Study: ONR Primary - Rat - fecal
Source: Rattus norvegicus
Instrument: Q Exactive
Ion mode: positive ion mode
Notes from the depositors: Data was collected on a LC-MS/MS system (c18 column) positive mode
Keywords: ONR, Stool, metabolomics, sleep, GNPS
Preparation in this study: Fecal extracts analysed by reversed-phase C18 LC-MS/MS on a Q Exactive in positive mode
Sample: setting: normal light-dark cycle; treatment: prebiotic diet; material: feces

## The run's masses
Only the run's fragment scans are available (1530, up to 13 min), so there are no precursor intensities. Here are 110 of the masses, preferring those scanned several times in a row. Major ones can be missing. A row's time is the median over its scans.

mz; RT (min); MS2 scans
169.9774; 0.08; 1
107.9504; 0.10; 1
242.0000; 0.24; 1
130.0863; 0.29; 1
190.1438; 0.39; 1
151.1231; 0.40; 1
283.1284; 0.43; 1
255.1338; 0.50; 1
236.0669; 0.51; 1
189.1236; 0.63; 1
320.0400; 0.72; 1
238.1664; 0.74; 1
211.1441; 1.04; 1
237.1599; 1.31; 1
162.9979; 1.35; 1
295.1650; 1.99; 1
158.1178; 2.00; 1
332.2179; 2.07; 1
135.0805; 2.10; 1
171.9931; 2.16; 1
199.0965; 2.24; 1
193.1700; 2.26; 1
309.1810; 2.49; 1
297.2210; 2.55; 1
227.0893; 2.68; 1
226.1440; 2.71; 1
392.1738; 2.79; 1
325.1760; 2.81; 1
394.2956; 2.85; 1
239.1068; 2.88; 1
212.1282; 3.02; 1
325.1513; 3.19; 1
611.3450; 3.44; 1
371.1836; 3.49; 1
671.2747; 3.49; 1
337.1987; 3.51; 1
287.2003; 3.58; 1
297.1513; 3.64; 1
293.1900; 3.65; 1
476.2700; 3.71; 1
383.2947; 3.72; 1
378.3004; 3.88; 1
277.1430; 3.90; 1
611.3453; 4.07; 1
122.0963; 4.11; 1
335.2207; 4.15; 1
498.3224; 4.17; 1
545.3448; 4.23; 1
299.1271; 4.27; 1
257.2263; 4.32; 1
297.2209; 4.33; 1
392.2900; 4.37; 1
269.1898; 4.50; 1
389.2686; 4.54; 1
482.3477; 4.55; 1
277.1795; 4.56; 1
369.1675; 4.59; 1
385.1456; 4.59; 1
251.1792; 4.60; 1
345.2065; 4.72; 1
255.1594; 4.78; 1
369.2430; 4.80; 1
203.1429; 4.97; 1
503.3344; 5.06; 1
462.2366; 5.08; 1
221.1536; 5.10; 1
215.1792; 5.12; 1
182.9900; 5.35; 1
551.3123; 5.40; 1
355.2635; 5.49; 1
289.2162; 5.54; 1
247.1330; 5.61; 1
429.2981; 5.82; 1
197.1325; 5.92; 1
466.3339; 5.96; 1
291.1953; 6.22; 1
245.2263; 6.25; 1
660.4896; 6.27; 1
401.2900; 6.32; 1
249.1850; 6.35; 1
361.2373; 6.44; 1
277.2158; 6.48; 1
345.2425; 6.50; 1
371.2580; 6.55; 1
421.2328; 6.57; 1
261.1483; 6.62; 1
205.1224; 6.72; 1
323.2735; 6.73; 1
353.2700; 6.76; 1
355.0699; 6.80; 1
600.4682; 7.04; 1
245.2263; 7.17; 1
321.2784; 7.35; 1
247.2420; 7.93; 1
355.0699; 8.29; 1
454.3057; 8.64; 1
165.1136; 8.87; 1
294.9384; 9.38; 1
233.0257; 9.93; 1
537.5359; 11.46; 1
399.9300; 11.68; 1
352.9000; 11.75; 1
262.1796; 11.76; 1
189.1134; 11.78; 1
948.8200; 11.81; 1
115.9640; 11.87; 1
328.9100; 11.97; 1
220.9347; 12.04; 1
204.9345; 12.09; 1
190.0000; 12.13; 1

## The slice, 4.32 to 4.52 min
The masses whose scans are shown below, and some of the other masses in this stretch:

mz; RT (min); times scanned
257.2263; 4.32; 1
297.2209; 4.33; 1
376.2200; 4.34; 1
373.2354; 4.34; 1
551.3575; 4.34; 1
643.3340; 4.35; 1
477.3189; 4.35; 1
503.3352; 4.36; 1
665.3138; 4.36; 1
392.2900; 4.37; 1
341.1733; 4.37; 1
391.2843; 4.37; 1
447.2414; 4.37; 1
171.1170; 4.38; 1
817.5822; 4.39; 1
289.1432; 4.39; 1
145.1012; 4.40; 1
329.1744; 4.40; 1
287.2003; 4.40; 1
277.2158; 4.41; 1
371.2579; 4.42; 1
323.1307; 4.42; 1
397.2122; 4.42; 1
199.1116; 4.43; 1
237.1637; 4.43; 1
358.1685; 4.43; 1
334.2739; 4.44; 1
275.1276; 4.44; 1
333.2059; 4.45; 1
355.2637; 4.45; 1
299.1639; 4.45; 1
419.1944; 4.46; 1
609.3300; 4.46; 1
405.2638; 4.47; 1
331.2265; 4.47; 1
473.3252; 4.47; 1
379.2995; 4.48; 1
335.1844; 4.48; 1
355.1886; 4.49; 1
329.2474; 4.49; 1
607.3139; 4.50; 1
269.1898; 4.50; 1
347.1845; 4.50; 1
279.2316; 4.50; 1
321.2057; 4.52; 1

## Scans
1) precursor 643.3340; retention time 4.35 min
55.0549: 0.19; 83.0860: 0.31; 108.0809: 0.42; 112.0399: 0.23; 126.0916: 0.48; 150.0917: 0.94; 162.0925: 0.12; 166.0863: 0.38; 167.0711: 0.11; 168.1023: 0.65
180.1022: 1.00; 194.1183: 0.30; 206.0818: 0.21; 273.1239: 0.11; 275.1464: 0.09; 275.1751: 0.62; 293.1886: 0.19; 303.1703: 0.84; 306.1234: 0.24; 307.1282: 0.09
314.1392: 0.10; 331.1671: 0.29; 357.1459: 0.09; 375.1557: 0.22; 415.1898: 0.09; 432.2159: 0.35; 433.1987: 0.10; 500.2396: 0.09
Ion C33H47N4O9+, likely [M+H]+ of C33H46N4O9; structure open. A better scan would help confirm this. (p = 0.72).
Peak formulas, by exact mass:
m/z 55.0549 C4H7+
m/z 83.0860 C6H11+
m/z 108.0809 C7H10N+
m/z 112.0399 C5H6NO2+
m/z 126.0916 C7H12NO+
m/z 150.0917 C9H12NO+
m/z 162.0925 C10H12NO+
m/z 166.0863 C9H12NO2+
m/z 167.0711 C9H11O3+
m/z 168.1023 C9H14NO2+
m/z 180.1022 C10H14NO2+
m/z 194.1183 C11H16NO2+
m/z 206.0818 C11H12NO3+
m/z 273.1239 C15H17N2O3+
m/z 275.1751 C16H23N2O2+
m/z 293.1886 C19H23N3+•
m/z 303.1703 C17H23N2O3+
m/z 306.1234 C18H16N3O2+
m/z 314.1392 C18H20NO4+
m/z 331.1671 C21H21N3O+•
m/z 357.1459 C19H21N2O5+
m/z 375.1557 C19H23N2O6+
m/z 433.1987 C22H29N2O7+
m/z 500.2396 C26H34N3O7+

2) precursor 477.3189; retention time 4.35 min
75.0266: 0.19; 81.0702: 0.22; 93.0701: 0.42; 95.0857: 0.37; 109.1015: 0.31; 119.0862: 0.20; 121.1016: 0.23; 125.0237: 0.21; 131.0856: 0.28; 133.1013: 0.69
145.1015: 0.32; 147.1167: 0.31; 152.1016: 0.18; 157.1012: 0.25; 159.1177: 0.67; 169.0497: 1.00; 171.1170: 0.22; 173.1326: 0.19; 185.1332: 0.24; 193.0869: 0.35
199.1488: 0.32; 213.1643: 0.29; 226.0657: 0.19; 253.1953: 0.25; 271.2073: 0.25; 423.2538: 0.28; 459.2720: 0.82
Low-mass fragments fit 173.1326 C13H17+, 171.1170 C13H15+, 159.1177 C12H15+, 157.1012 C12H13+, 147.1167 C11H15+, 145.1015 C11H13+, 133.1013 C10H13+, 131.0856 C10H11+, 125.0237 C6H5O3+, 121.1016 C9H13+, 119.0862 C9H11+, 109.1015 C8H13+, 95.0857 C7H11+, 93.0701 C7H9+, 81.0702 C6H9+. Formula: undetermined. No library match.

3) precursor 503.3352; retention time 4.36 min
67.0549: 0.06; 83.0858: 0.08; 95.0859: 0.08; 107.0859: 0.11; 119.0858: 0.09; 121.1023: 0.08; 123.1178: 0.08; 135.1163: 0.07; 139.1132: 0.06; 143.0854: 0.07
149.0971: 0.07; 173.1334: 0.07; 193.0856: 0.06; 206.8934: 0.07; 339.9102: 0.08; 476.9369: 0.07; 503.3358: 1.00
Ion formula probably C28H48NaO6+. A better scan would help confirm this. (p = 0.67).
Peak formulas, by exact mass:
m/z 67.0549 C5H7+
m/z 83.0858 C6H11+
m/z 95.0859 C7H11+
m/z 107.0859 C8H11+
m/z 119.0858 C9H11+
m/z 121.1023 C9H13+
m/z 123.1178 C9H15+
m/z 135.1163 C10H15+
m/z 143.0854 C11H11+
m/z 149.0971 C10H13O+
m/z 173.1334 C13H17+
m/z 193.0856 C11H13O3+
m/z 503.3358 precursor

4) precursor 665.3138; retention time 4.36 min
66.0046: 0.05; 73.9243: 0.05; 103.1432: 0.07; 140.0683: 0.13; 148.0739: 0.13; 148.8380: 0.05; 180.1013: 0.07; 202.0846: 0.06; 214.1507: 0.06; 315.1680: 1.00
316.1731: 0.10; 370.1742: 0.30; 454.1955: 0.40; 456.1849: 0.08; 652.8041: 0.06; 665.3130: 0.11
Comes out with scan 1, and together they fit one molecule, C33H46N4O9, as [M+H]+ there and [M+Na]+ here. From this scan alone: Ranked ion formulas (unconfirmed): C37H44F3N4O2S+ 0.09. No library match.

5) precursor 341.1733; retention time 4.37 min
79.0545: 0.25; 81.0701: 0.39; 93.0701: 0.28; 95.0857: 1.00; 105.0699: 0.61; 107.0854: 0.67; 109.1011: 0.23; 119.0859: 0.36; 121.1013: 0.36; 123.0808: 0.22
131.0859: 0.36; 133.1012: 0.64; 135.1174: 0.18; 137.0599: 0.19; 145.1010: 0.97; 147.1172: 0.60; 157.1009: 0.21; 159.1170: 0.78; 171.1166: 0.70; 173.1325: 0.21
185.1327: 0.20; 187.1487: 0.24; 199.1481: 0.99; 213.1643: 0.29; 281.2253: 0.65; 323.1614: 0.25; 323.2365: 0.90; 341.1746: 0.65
Ion formula probably C21H25O4+. (p = 0.60).
Peak formulas, by exact mass:
m/z 79.0545 C6H7+
m/z 81.0701 C6H9+
m/z 93.0701 C7H9+
m/z 95.0857 C7H11+
m/z 105.0699 C8H9+
m/z 107.0854 C8H11+
m/z 109.1011 C8H13+
m/z 119.0859 C9H11+
m/z 121.1013 C9H13+
m/z 123.0808 C8H11O+
m/z 131.0859 C10H11+
m/z 133.1012 C10H13+
m/z 135.1174 C10H15+
m/z 137.0599 C8H9O2+
m/z 145.1010 C11H13+
m/z 147.1172 C11H15+
m/z 157.1009 C12H13+
m/z 159.1170 C12H15+
m/z 171.1166 C13H15+
m/z 173.1325 C13H17+
m/z 185.1327 C14H17+
m/z 187.1487 C14H19+
m/z 199.1481 C15H19+
m/z 213.1643 C16H21+
m/z 341.1746 precursor

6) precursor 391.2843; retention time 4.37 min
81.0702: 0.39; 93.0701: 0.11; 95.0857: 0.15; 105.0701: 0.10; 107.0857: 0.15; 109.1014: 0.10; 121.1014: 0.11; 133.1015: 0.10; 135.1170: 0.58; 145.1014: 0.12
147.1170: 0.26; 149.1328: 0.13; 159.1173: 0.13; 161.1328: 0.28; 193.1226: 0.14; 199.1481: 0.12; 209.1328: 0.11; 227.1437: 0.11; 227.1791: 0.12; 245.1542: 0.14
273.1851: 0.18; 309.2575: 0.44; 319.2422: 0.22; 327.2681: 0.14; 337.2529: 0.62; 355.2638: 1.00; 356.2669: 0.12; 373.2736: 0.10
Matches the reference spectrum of 12-Ketolithocholic acid. Formula C24H38O4, ion [M+H]+, structure CC(CCC(=O)O)C1CCC2C3CCC4CC(O)CCC4(C)C3CC(=O)C12C.
Peak formulas, by exact mass:
m/z 81.0702 C6H9+
m/z 93.0701 C7H9+
m/z 95.0857 C7H11+
m/z 105.0701 C8H9+
m/z 107.0857 C8H11+
m/z 109.1014 C8H13+
m/z 121.1014 C9H13+
m/z 133.1015 C10H13+
m/z 135.1170 C10H15+
m/z 145.1014 C11H13+
m/z 147.1170 C11H15+
m/z 149.1328 C11H17+
m/z 159.1173 C12H15+
m/z 161.1328 C12H17+
m/z 199.1481 C15H19+
m/z 209.1328 C16H17+
m/z 227.1791 C17H23+
m/z 245.1542 C16H21O2+
m/z 309.2575 C23H33+
m/z 319.2422 C24H31+
m/z 327.2681 C23H35O+
m/z 337.2529 C24H33O+
m/z 355.2638 C24H35O2+
m/z 373.2736 C24H37O3+

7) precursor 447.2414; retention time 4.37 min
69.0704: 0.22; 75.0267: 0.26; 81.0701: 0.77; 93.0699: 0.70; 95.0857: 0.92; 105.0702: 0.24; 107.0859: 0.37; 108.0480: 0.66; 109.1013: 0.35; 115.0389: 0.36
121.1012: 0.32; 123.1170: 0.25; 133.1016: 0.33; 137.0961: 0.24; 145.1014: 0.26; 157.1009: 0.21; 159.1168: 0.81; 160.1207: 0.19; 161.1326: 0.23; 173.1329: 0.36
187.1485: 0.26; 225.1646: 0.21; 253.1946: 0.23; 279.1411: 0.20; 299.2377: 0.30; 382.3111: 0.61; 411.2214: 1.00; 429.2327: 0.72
Mass differences fit H2O to 429.2327, 2 H2O to 411.2214. Low-mass fragments fit 173.1329 C13H17+, 161.1326 C12H17+, 159.1168 C12H15+, 157.1009 C12H13+, 145.1014 C11H13+, 137.0961 C9H13O+, 133.1016 C10H13+, 123.1170 C9H15+, 121.1012 C9H13+, 115.0389 C5H7O3+, 109.1013 C8H13+, 107.0859 C8H11+, 105.0702 C8H9+, 95.0857 C7H11+, 93.0699 C7H9+, 81.0701 C6H9+, 69.0704 C5H9+. Ranked ion formulas (unconfirmed): C22H39O7S+ 0.24. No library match.

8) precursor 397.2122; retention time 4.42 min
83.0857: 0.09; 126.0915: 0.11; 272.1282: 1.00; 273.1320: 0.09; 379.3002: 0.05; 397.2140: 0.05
Ion formula probably C23H29N2O4+. (p = 0.67).
Peak formulas, by exact mass:
m/z 83.0857 C6H11+
m/z 126.0915 C7H12NO+
m/z 272.1282 C16H18NO3+
m/z 397.2140 precursor

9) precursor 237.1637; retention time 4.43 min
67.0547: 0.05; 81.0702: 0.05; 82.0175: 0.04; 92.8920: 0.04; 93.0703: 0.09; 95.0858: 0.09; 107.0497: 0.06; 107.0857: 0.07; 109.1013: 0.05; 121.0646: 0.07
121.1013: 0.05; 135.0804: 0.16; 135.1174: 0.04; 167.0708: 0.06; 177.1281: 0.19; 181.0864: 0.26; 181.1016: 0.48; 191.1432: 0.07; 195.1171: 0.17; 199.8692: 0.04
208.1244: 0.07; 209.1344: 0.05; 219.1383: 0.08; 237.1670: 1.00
Mass differences fit C3H6 to 195.1171, C4H8 to 181.1016. Low-mass fragments fit 135.1174 C10H15+, 107.0857 C8H11+, 93.0703 C7H9+, 81.0702 C6H9+, 67.0547 C5H7+. Formula: undetermined. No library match.

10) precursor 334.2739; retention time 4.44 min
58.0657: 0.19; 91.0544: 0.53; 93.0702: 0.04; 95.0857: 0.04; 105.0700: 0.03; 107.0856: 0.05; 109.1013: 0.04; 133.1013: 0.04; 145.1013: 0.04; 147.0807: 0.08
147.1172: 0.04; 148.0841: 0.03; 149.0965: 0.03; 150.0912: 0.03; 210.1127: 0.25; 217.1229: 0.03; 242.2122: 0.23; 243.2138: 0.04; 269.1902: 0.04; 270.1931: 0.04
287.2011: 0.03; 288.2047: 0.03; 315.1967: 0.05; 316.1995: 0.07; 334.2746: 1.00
Ion C21H36NO2+, likely [M]+ of C21H36NO2; structure open. (p = 0.85).
Candidates, with the chance of each:
C[N+](C)(CCCCCCCCCCCC(=O)O)Cc1ccccc1 as [M]+ (in silico), p=0.19
pregnenolone, CC(=O)C1CCC2C3CC=C4CC(O)CCC4(C)C3CCC12C as [M+NH4]+, p=0.04
not listed, p=0.77
Peak formulas, by exact mass:
m/z 58.0657 C3H8N+
m/z 91.0544 C7H7+
m/z 93.0702 C7H9+
m/z 95.0857 C7H11+
m/z 105.0700 C8H9+
m/z 107.0856 C8H11+
m/z 109.1013 C8H13+
m/z 133.1013 C10H13+
m/z 145.1013 C11H13+
m/z 147.0807 C10H11O+
m/z 147.1172 C11H15+
m/z 149.0965 C10H13O+
m/z 150.0912 C9H12NO+
m/z 242.2122 C14H28NO2+
m/z 334.2746 precursor

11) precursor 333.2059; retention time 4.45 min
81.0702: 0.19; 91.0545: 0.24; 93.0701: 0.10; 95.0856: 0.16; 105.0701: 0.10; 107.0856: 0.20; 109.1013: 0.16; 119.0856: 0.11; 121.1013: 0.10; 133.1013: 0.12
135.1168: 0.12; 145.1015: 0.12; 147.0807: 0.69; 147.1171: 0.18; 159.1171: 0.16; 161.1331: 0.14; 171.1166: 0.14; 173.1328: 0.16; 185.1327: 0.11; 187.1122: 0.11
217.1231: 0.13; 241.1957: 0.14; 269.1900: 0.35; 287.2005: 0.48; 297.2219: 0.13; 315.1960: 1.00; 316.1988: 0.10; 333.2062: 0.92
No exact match. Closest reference: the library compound, CC1CCC2(CO)C(C(=O)O)=CCCC2C1(C)CCC(CO)CCO ([M+H-2H2O]+ 319.2268), shifted by +13.9793 (+O -H2). That gives C20H29O4+. The formula is firmer than the structure.
Peak formulas, by exact mass:
m/z 81.0702 C6H9+
m/z 91.0545 C7H7+
m/z 93.0701 C7H9+
m/z 95.0856 C7H11+
m/z 105.0701 C8H9+
m/z 107.0856 C8H11+
m/z 109.1013 C8H13+
m/z 119.0856 C9H11+
m/z 121.1013 C9H13+
m/z 133.1013 C10H13+
m/z 135.1168 C10H15+
m/z 145.1015 C11H13+
m/z 147.0807 C10H11O+
m/z 147.1171 C11H15+
m/z 159.1171 C12H15+
m/z 161.1331 C12H17+
m/z 171.1166 C13H15+
m/z 173.1328 C13H17+
m/z 185.1327 C14H17+
m/z 187.1122 C13H15O+
m/z 217.1231 C14H17O2+
m/z 269.1900 C19H25O+
m/z 287.2005 C19H27O2+
m/z 315.1960 C20H27O3+
m/z 333.2062 precursor

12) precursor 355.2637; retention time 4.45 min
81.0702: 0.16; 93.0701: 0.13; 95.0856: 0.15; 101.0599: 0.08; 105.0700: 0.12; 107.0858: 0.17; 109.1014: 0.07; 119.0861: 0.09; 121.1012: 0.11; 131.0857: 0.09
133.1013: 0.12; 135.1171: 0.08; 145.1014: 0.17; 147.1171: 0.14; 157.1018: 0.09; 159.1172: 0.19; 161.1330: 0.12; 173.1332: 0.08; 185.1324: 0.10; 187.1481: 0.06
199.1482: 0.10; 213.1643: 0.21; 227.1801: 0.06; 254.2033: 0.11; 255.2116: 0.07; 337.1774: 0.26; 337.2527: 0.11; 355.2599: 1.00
Appears at about the same time as scan 6, and together they fit one molecule, C24H38O4, as [M+H]+ there and [M+H-2H2O]+ here. Going by this scan only: Mass differences fit H2O to 337.2527. Low-mass fragments fit 173.1332 C13H17+, 161.1330 C12H17+, 159.1172 C12H15+, 157.1018 C12H13+, 147.1171 C11H15+, 145.1014 C11H13+, 135.1171 C10H15+, 133.1013 C10H13+, 131.0857 C10H11+, 121.1012 C9H13+, 119.0861 C9H11+, 109.1014 C8H13+, 107.0858 C8H11+, 105.0700 C8H9+, 101.0599 C5H9O2+, 95.0856 C7H11+, 93.0701 C7H9+, 81.0702 C6H9+. Formula: undetermined. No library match.

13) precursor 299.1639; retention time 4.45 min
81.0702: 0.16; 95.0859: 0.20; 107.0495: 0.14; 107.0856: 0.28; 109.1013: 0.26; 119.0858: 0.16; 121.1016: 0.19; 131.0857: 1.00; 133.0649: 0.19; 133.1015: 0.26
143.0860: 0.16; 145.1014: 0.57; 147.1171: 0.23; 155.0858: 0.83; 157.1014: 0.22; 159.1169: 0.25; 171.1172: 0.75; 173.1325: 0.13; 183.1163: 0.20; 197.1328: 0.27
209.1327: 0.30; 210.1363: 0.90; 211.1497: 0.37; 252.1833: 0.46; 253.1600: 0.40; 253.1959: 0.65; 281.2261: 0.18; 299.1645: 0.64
The ion is C19H23O3+. A better scan would help confirm this. (p = 0.98).
Peak formulas, by exact mass:
m/z 81.0702 C6H9+
m/z 95.0859 C7H11+
m/z 107.0495 C7H7O+
m/z 107.0856 C8H11+
m/z 109.1013 C8H13+
m/z 119.0858 C9H11+
m/z 121.1016 C9H13+
m/z 131.0857 C10H11+
m/z 133.0649 C9H9O+
m/z 133.1015 C10H13+
m/z 143.0860 C11H11+
m/z 145.1014 C11H13+
m/z 147.1171 C11H15+
m/z 155.0858 C12H11+
m/z 157.1014 C12H13+
m/z 159.1169 C12H15+
m/z 171.1172 C13H15+
m/z 173.1325 C13H17+
m/z 183.1163 C14H15+
m/z 197.1328 C15H17+
m/z 209.1327 C16H17+
m/z 253.1600 C18H21O+
m/z 299.1645 precursor

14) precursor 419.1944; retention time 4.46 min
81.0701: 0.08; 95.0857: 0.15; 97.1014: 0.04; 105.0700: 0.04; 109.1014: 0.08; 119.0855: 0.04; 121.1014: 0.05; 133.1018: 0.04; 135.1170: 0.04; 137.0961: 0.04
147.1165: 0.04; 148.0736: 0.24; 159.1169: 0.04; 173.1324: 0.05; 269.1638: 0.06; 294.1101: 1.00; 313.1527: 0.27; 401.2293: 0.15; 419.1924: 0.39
Ion C23H28N2NaO4+, likely [M+Na]+ of C23H28N2O4; structure open. A better scan would help confirm this. (p = 0.75).
Peak formulas, by exact mass:
m/z 81.0701 C6H9+
m/z 95.0857 C7H11+
m/z 97.1014 C7H13+
m/z 105.0700 C8H9+
m/z 109.1014 C8H13+
m/z 119.0855 C9H11+
m/z 121.1014 C9H13+
m/z 133.1018 C10H13+
m/z 135.1170 C10H15+
m/z 137.0961 C9H13O+
m/z 147.1165 C11H15+
m/z 148.0736 C7H11NNaO+
m/z 159.1169 C12H15+
m/z 173.1324 C13H17+
m/z 269.1638 C15H22N2NaO+
m/z 294.1101 C16H17NNaO3+
m/z 313.1527 C16H22N2NaO3+
m/z 419.1924 precursor

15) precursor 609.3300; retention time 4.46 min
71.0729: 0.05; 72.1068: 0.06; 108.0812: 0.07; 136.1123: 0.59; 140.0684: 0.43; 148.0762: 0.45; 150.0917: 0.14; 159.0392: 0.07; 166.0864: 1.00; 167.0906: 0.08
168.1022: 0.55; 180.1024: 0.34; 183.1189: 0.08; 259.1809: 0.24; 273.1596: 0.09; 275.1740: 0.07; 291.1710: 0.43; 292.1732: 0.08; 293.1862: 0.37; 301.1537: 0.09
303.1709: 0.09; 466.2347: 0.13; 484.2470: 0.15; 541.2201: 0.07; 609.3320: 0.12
Ion C33H45N4O7+, likely [M+H]+ of C33H44N4O7; structure open. (p = 0.84). Likely class: Tetrapyrroles and derivatives.
Candidates for C33H44N4O7 [M+H]+, with the chance of each:
CCC1=C(C)C(Cc2[nH]c(Cc3[nH]c(CC4NC(=O)C(C)=C4CCO)c(C)c3CCC(=O)O)c(CCC(=O)O)c2C)NC1=O, p=0.10
not listed, p=0.90
Peak formulas, by exact mass:
m/z 108.0812 C7H10N+
m/z 136.1123 C9H14N+
m/z 148.0762 C9H10NO+
m/z 150.0917 C9H12NO+
m/z 166.0864 C9H12NO2+
m/z 168.1022 C9H14NO2+
m/z 180.1024 C10H14NO2+
m/z 259.1809 C16H23N2O+
m/z 273.1596 C16H21N2O2+
m/z 291.1710 C16H23N2O3+
m/z 293.1862 C16H25N2O3+
m/z 303.1709 C17H23N2O3+
m/z 466.2347 C26H32N3O5+
m/z 609.3320 precursor

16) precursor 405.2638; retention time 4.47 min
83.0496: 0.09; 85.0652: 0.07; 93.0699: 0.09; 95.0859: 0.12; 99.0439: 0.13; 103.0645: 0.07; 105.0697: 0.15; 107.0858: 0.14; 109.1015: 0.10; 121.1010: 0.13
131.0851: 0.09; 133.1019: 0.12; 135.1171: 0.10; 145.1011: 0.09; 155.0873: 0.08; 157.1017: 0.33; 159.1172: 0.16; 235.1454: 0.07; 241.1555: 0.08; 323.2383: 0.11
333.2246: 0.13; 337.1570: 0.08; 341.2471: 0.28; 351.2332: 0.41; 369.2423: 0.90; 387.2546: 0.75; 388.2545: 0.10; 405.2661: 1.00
Ion C24H37O5+, likely [M+H]+ of C24H36O5; structure open. (p = 0.81). Likely class: Steroids and steroid derivatives.
Candidates for C24H36O5 [M+H]+, with the chance of each:
12alpha-hydroxy-3,7-diketocholanic acid, CC(CCC(=O)O)C1CCC2C3C(=O)CC4CC(=O)CCC4(C)C3CC(O)C12C, p=0.15
3alpha,12alpha-Dihydroxy-6-oxo-5beta-chol-7-en-24-oic Acid, CC(CCC(=O)O)C1CCC2C3=CC(=O)C4CC(O)CCC4(C)C3CC(O)C21C, p=0.09
6,7-diketolithocholic acid, CC(CCC(=O)O)C1CCC2C3C(=O)C(=O)C4CC(O)CCC4(C)C3CCC12C, p=0.04
3alpha-Hydroxy-1,7-dioxo-5beta-cholan-24-oic Acid, CC(CCC(=O)O)C1CCC2C3C(=O)CC4CC(O)CC(=O)C4(C)C3CCC12C, p=0.04
2beta,3beta-Dihydroxy-6-oxo-5alpha-chol-7-en-24-oic acid, CC(CCC(=O)O)C1CCC2C3=CC(=O)C4CC(O)C(O)CC4(C)C3CCC21C, p=0.03
not listed, p=0.65
Peak formulas, by exact mass:
m/z 83.0496 C5H7O+
m/z 85.0652 C5H9O+
m/z 93.0699 C7H9+
m/z 95.0859 C7H11+
m/z 99.0439 C5H7O2+
m/z 105.0697 C8H9+
m/z 107.0858 C8H11+
m/z 109.1015 C8H13+
m/z 121.1010 C9H13+
m/z 131.0851 C10H11+
m/z 133.1019 C10H13+
m/z 135.1171 C10H15+
m/z 145.1011 C11H13+
m/z 157.1017 C12H13+
m/z 159.1172 C12H15+
m/z 323.2383 C23H31O+
m/z 341.2471 C23H33O2+
m/z 351.2332 C24H31O2+
m/z 369.2423 C24H33O3+
m/z 387.2546 C24H35O4+
m/z 405.2661 precursor

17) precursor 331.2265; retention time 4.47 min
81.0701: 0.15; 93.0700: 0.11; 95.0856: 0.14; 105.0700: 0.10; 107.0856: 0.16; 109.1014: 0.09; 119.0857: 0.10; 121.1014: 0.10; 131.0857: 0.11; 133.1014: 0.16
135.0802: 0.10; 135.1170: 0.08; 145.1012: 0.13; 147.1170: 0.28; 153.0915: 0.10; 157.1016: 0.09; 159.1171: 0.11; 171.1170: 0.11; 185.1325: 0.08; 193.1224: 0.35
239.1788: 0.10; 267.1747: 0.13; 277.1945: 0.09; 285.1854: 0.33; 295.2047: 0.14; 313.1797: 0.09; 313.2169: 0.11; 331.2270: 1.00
The ion is C21H31O3+. (p = 1.00).
Peak formulas, by exact mass:
m/z 81.0701 C6H9+
m/z 93.0700 C7H9+
m/z 95.0856 C7H11+
m/z 105.0700 C8H9+
m/z 107.0856 C8H11+
m/z 109.1014 C8H13+
m/z 119.0857 C9H11+
m/z 121.1014 C9H13+
m/z 131.0857 C10H11+
m/z 133.1014 C10H13+
m/z 135.0802 C9H11O+
m/z 135.1170 C10H15+
m/z 145.1012 C11H13+
m/z 147.1170 C11H15+
m/z 153.0915 C9H13O2+
m/z 157.1016 C12H13+
m/z 159.1171 C12H15+
m/z 171.1170 C13H15+
m/z 185.1325 C14H17+
m/z 193.1224 C12H17O2+
m/z 239.1788 C18H23+
m/z 267.1747 C19H23O+
m/z 277.1945 C21H25+
m/z 285.1854 C19H25O2+
m/z 313.2169 C21H29O2+
m/z 331.2270 precursor

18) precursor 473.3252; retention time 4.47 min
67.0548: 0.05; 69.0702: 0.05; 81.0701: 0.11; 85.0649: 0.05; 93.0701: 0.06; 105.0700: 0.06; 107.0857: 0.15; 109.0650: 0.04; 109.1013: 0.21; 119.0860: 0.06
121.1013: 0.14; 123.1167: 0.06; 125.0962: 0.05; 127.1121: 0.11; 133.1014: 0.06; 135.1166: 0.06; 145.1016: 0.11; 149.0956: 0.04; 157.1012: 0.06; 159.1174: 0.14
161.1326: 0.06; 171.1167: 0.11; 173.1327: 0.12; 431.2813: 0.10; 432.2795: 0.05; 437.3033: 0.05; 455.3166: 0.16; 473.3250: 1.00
The ion is C29H45O5+. (p = 0.92).
Peak formulas, by exact mass:
m/z 67.0548 C5H7+
m/z 69.0702 C5H9+
m/z 81.0701 C6H9+
m/z 85.0649 C5H9O+
m/z 93.0701 C7H9+
m/z 105.0700 C8H9+
m/z 107.0857 C8H11+
m/z 109.0650 C7H9O+
m/z 109.1013 C8H13+
m/z 119.0860 C9H11+
m/z 121.1013 C9H13+
m/z 123.1167 C9H15+
m/z 125.0962 C8H13O+
m/z 127.1121 C8H15O+
m/z 133.1014 C10H13+
m/z 135.1166 C10H15+
m/z 145.1016 C11H13+
m/z 149.0956 C10H13O+
m/z 157.1012 C12H13+
m/z 159.1174 C12H15+
m/z 161.1326 C12H17+
m/z 171.1167 C13H15+
m/z 173.1327 C13H17+
m/z 431.2813 C26H39O5+
m/z 455.3166 C29H43O4+
m/z 473.3250 precursor

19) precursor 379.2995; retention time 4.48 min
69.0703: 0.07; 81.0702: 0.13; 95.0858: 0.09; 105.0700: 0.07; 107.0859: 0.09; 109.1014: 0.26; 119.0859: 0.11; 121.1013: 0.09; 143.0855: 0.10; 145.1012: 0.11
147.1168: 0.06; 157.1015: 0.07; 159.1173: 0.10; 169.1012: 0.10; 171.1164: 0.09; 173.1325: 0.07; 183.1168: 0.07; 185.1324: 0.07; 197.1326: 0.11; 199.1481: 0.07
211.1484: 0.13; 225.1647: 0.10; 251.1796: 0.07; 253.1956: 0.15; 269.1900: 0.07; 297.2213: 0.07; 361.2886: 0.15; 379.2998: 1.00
The ion is C27H39O+. (p = 1.00). Likely class: Steroids and steroid derivatives.
Peak formulas, by exact mass:
m/z 69.0703 C5H9+
m/z 81.0702 C6H9+
m/z 95.0858 C7H11+
m/z 105.0700 C8H9+
m/z 107.0859 C8H11+
m/z 109.1014 C8H13+
m/z 119.0859 C9H11+
m/z 121.1013 C9H13+
m/z 143.0855 C11H11+
m/z 145.1012 C11H13+
m/z 147.1168 C11H15+
m/z 157.1015 C12H13+
m/z 159.1173 C12H15+
m/z 169.1012 C13H13+
m/z 171.1164 C13H15+
m/z 173.1325 C13H17+
m/z 183.1168 C14H15+
m/z 185.1324 C14H17+
m/z 197.1326 C15H17+
m/z 199.1481 C15H19+
m/z 211.1484 C16H19+
m/z 225.1647 C17H21+
m/z 251.1796 C19H23+
m/z 253.1956 C19H25+
m/z 269.1900 C19H25O+
m/z 297.2213 C21H29O+
m/z 361.2886 C27H37+
m/z 379.2998 precursor

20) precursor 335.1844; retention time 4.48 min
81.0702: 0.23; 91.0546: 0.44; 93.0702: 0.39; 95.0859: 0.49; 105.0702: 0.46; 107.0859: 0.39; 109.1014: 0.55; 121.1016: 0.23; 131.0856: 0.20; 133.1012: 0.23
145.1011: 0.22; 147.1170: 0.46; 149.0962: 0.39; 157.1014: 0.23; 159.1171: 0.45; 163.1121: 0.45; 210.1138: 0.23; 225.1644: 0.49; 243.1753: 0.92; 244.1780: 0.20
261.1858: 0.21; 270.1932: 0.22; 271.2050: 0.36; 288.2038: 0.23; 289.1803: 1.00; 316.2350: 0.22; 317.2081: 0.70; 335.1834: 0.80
Ion C19H27O5+, likely [M+H]+ of C19H26O5; structure open. (p = 0.87).
Peak formulas, by exact mass:
m/z 81.0702 C6H9+
m/z 91.0546 C7H7+
m/z 93.0702 C7H9+
m/z 95.0859 C7H11+
m/z 105.0702 C8H9+
m/z 107.0859 C8H11+
m/z 109.1014 C8H13+
m/z 121.1016 C9H13+
m/z 131.0856 C10H11+
m/z 133.1012 C10H13+
m/z 145.1011 C11H13+
m/z 147.1170 C11H15+
m/z 149.0962 C10H13O+
m/z 157.1014 C12H13+
m/z 159.1171 C12H15+
m/z 163.1121 C11H15O+
m/z 225.1644 C17H21+
m/z 243.1753 C17H23O+
m/z 261.1858 C17H25O2+
m/z 289.1803 C18H25O3+
m/z 335.1834 precursor

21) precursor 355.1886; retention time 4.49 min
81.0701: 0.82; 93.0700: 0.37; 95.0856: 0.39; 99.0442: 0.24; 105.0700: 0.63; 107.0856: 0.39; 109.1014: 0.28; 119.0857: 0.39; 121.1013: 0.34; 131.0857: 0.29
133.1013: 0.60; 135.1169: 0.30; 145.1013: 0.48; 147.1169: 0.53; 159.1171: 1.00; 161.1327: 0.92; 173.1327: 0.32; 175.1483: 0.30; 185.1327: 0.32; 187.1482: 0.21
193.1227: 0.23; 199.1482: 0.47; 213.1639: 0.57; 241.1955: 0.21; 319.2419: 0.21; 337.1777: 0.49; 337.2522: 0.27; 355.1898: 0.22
Ion C20H28NaO4+, likely [M+Na]+ of C20H28O4; structure open. (p = 0.78).
Peak formulas, by exact mass:
m/z 81.0701 C6H9+
m/z 93.0700 C7H9+
m/z 95.0856 C7H11+
m/z 99.0442 C5H7O2+
m/z 105.0700 C8H9+
m/z 107.0856 C8H11+
m/z 109.1014 C8H13+
m/z 119.0857 C9H11+
m/z 121.1013 C9H13+
m/z 131.0857 C10H11+
m/z 133.1013 C10H13+
m/z 135.1169 C10H15+
m/z 145.1013 C11H13+
m/z 147.1169 C11H15+
m/z 159.1171 C12H15+
m/z 161.1327 C12H17+
m/z 173.1327 C13H17+
m/z 175.1483 C13H19+
m/z 185.1327 C14H17+
m/z 187.1482 C14H19+
m/z 193.1227 C12H17O2+
m/z 199.1482 C15H19+
m/z 213.1639 C16H21+
m/z 241.1955 C18H25+
m/z 337.1777 C20H26NaO3+
m/z 355.1898 precursor

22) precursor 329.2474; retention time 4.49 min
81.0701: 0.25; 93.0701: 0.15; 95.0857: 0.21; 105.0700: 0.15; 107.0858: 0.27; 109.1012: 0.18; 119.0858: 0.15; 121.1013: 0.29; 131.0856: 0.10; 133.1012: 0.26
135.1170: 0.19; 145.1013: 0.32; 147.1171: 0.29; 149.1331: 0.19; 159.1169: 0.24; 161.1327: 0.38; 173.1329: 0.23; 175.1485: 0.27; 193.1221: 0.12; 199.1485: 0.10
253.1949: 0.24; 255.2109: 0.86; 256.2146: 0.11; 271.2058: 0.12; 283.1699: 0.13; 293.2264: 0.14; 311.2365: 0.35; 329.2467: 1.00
The ion is C22H33O2+. (p = 1.00). Likely class: Steroids and steroid derivatives. Possibly formed in the source.
Peak formulas, by exact mass:
m/z 81.0701 C6H9+
m/z 93.0701 C7H9+
m/z 95.0857 C7H11+
m/z 105.0700 C8H9+
m/z 107.0858 C8H11+
m/z 109.1012 C8H13+
m/z 119.0858 C9H11+
m/z 121.1013 C9H13+
m/z 131.0856 C10H11+
m/z 133.1012 C10H13+
m/z 135.1170 C10H15+
m/z 145.1013 C11H13+
m/z 147.1171 C11H15+
m/z 149.1331 C11H17+
m/z 159.1169 C12H15+
m/z 161.1327 C12H17+
m/z 173.1329 C13H17+
m/z 175.1485 C13H19+
m/z 193.1221 C12H17O2+
m/z 199.1485 C15H19+
m/z 253.1949 C19H25+
m/z 255.2109 C19H27+
m/z 271.2058 C19H27O+
m/z 293.2264 C22H29+
m/z 311.2365 C22H31O+
m/z 329.2467 precursor

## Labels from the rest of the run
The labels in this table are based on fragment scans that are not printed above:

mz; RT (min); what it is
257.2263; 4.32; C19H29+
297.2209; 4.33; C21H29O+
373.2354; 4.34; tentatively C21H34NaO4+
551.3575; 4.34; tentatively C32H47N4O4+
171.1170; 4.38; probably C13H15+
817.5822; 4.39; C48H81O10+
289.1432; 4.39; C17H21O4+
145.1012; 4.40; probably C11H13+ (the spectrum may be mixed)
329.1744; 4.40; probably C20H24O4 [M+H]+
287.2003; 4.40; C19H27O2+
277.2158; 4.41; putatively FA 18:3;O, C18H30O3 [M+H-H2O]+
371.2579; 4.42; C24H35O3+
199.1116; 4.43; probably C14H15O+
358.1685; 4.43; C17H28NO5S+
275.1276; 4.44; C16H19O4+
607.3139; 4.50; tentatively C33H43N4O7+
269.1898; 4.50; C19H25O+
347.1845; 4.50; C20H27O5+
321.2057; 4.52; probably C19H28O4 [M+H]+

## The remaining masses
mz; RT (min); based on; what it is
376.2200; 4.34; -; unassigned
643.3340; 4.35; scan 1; probably C33H46N4O9 [M+H]+
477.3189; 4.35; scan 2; unassigned
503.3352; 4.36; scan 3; tentatively C28H48NaO6+
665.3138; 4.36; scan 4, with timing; probably [M+Na]+ of the molecule that gives 643.3340 (C33H46N4O9)
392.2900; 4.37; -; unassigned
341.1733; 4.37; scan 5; tentatively C21H25O4+
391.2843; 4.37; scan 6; putatively 12-Ketolithocholic acid, C24H38O4 [M+H]+
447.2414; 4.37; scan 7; unassigned
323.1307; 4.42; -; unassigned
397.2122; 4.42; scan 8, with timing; probably [M+H]+ of the molecule that gives 419.1944 (C23H28N2O4)
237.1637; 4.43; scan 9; unassigned
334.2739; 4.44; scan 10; probably C21H36NO2 [M]+
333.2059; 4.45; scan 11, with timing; probably [M+H]+ of the molecule that gives 355.1886 (C20H28O4)
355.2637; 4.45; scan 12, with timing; probably [M+H-2H2O]+ of the molecule that gives 391.2843 (putatively 12-Ketolithocholic acid)
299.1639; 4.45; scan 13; probably C19H23O3+
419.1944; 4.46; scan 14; probably C23H28N2O4 [M+Na]+
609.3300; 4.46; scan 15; probably C33H44N4O7 [M+H]+
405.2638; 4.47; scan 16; probably C24H36O5 [M+H]+
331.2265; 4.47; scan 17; C21H31O3+
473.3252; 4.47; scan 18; C29H45O5+
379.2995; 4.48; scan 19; C27H39O+
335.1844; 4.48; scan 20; probably C19H26O5 [M+H]+
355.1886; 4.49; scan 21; probably C20H28O4 [M+Na]+
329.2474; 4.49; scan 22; C22H33O2+
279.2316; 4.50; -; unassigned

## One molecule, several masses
- At 4.35 min, 2 masses probably come from one molecule, C33H46N4O9: 643.3340 [M+H]+ and 665.3138 [M+Na]+.
- At 4.37 min, 2 masses probably come from one molecule, putatively 12-Ketolithocholic acid (C24H38O4): 391.2843 [M+H]+ and 355.2637 [M+H-2H2O]+.
- At 4.46 min, 2 masses probably come from one molecule, C23H28N2O4: 419.1944 [M+Na]+ and 397.2122 [M+H]+.
- At 4.49 min, 2 masses probably come from one molecule, C20H28O4: 355.1886 [M+Na]+ and 333.2059 [M+H]+.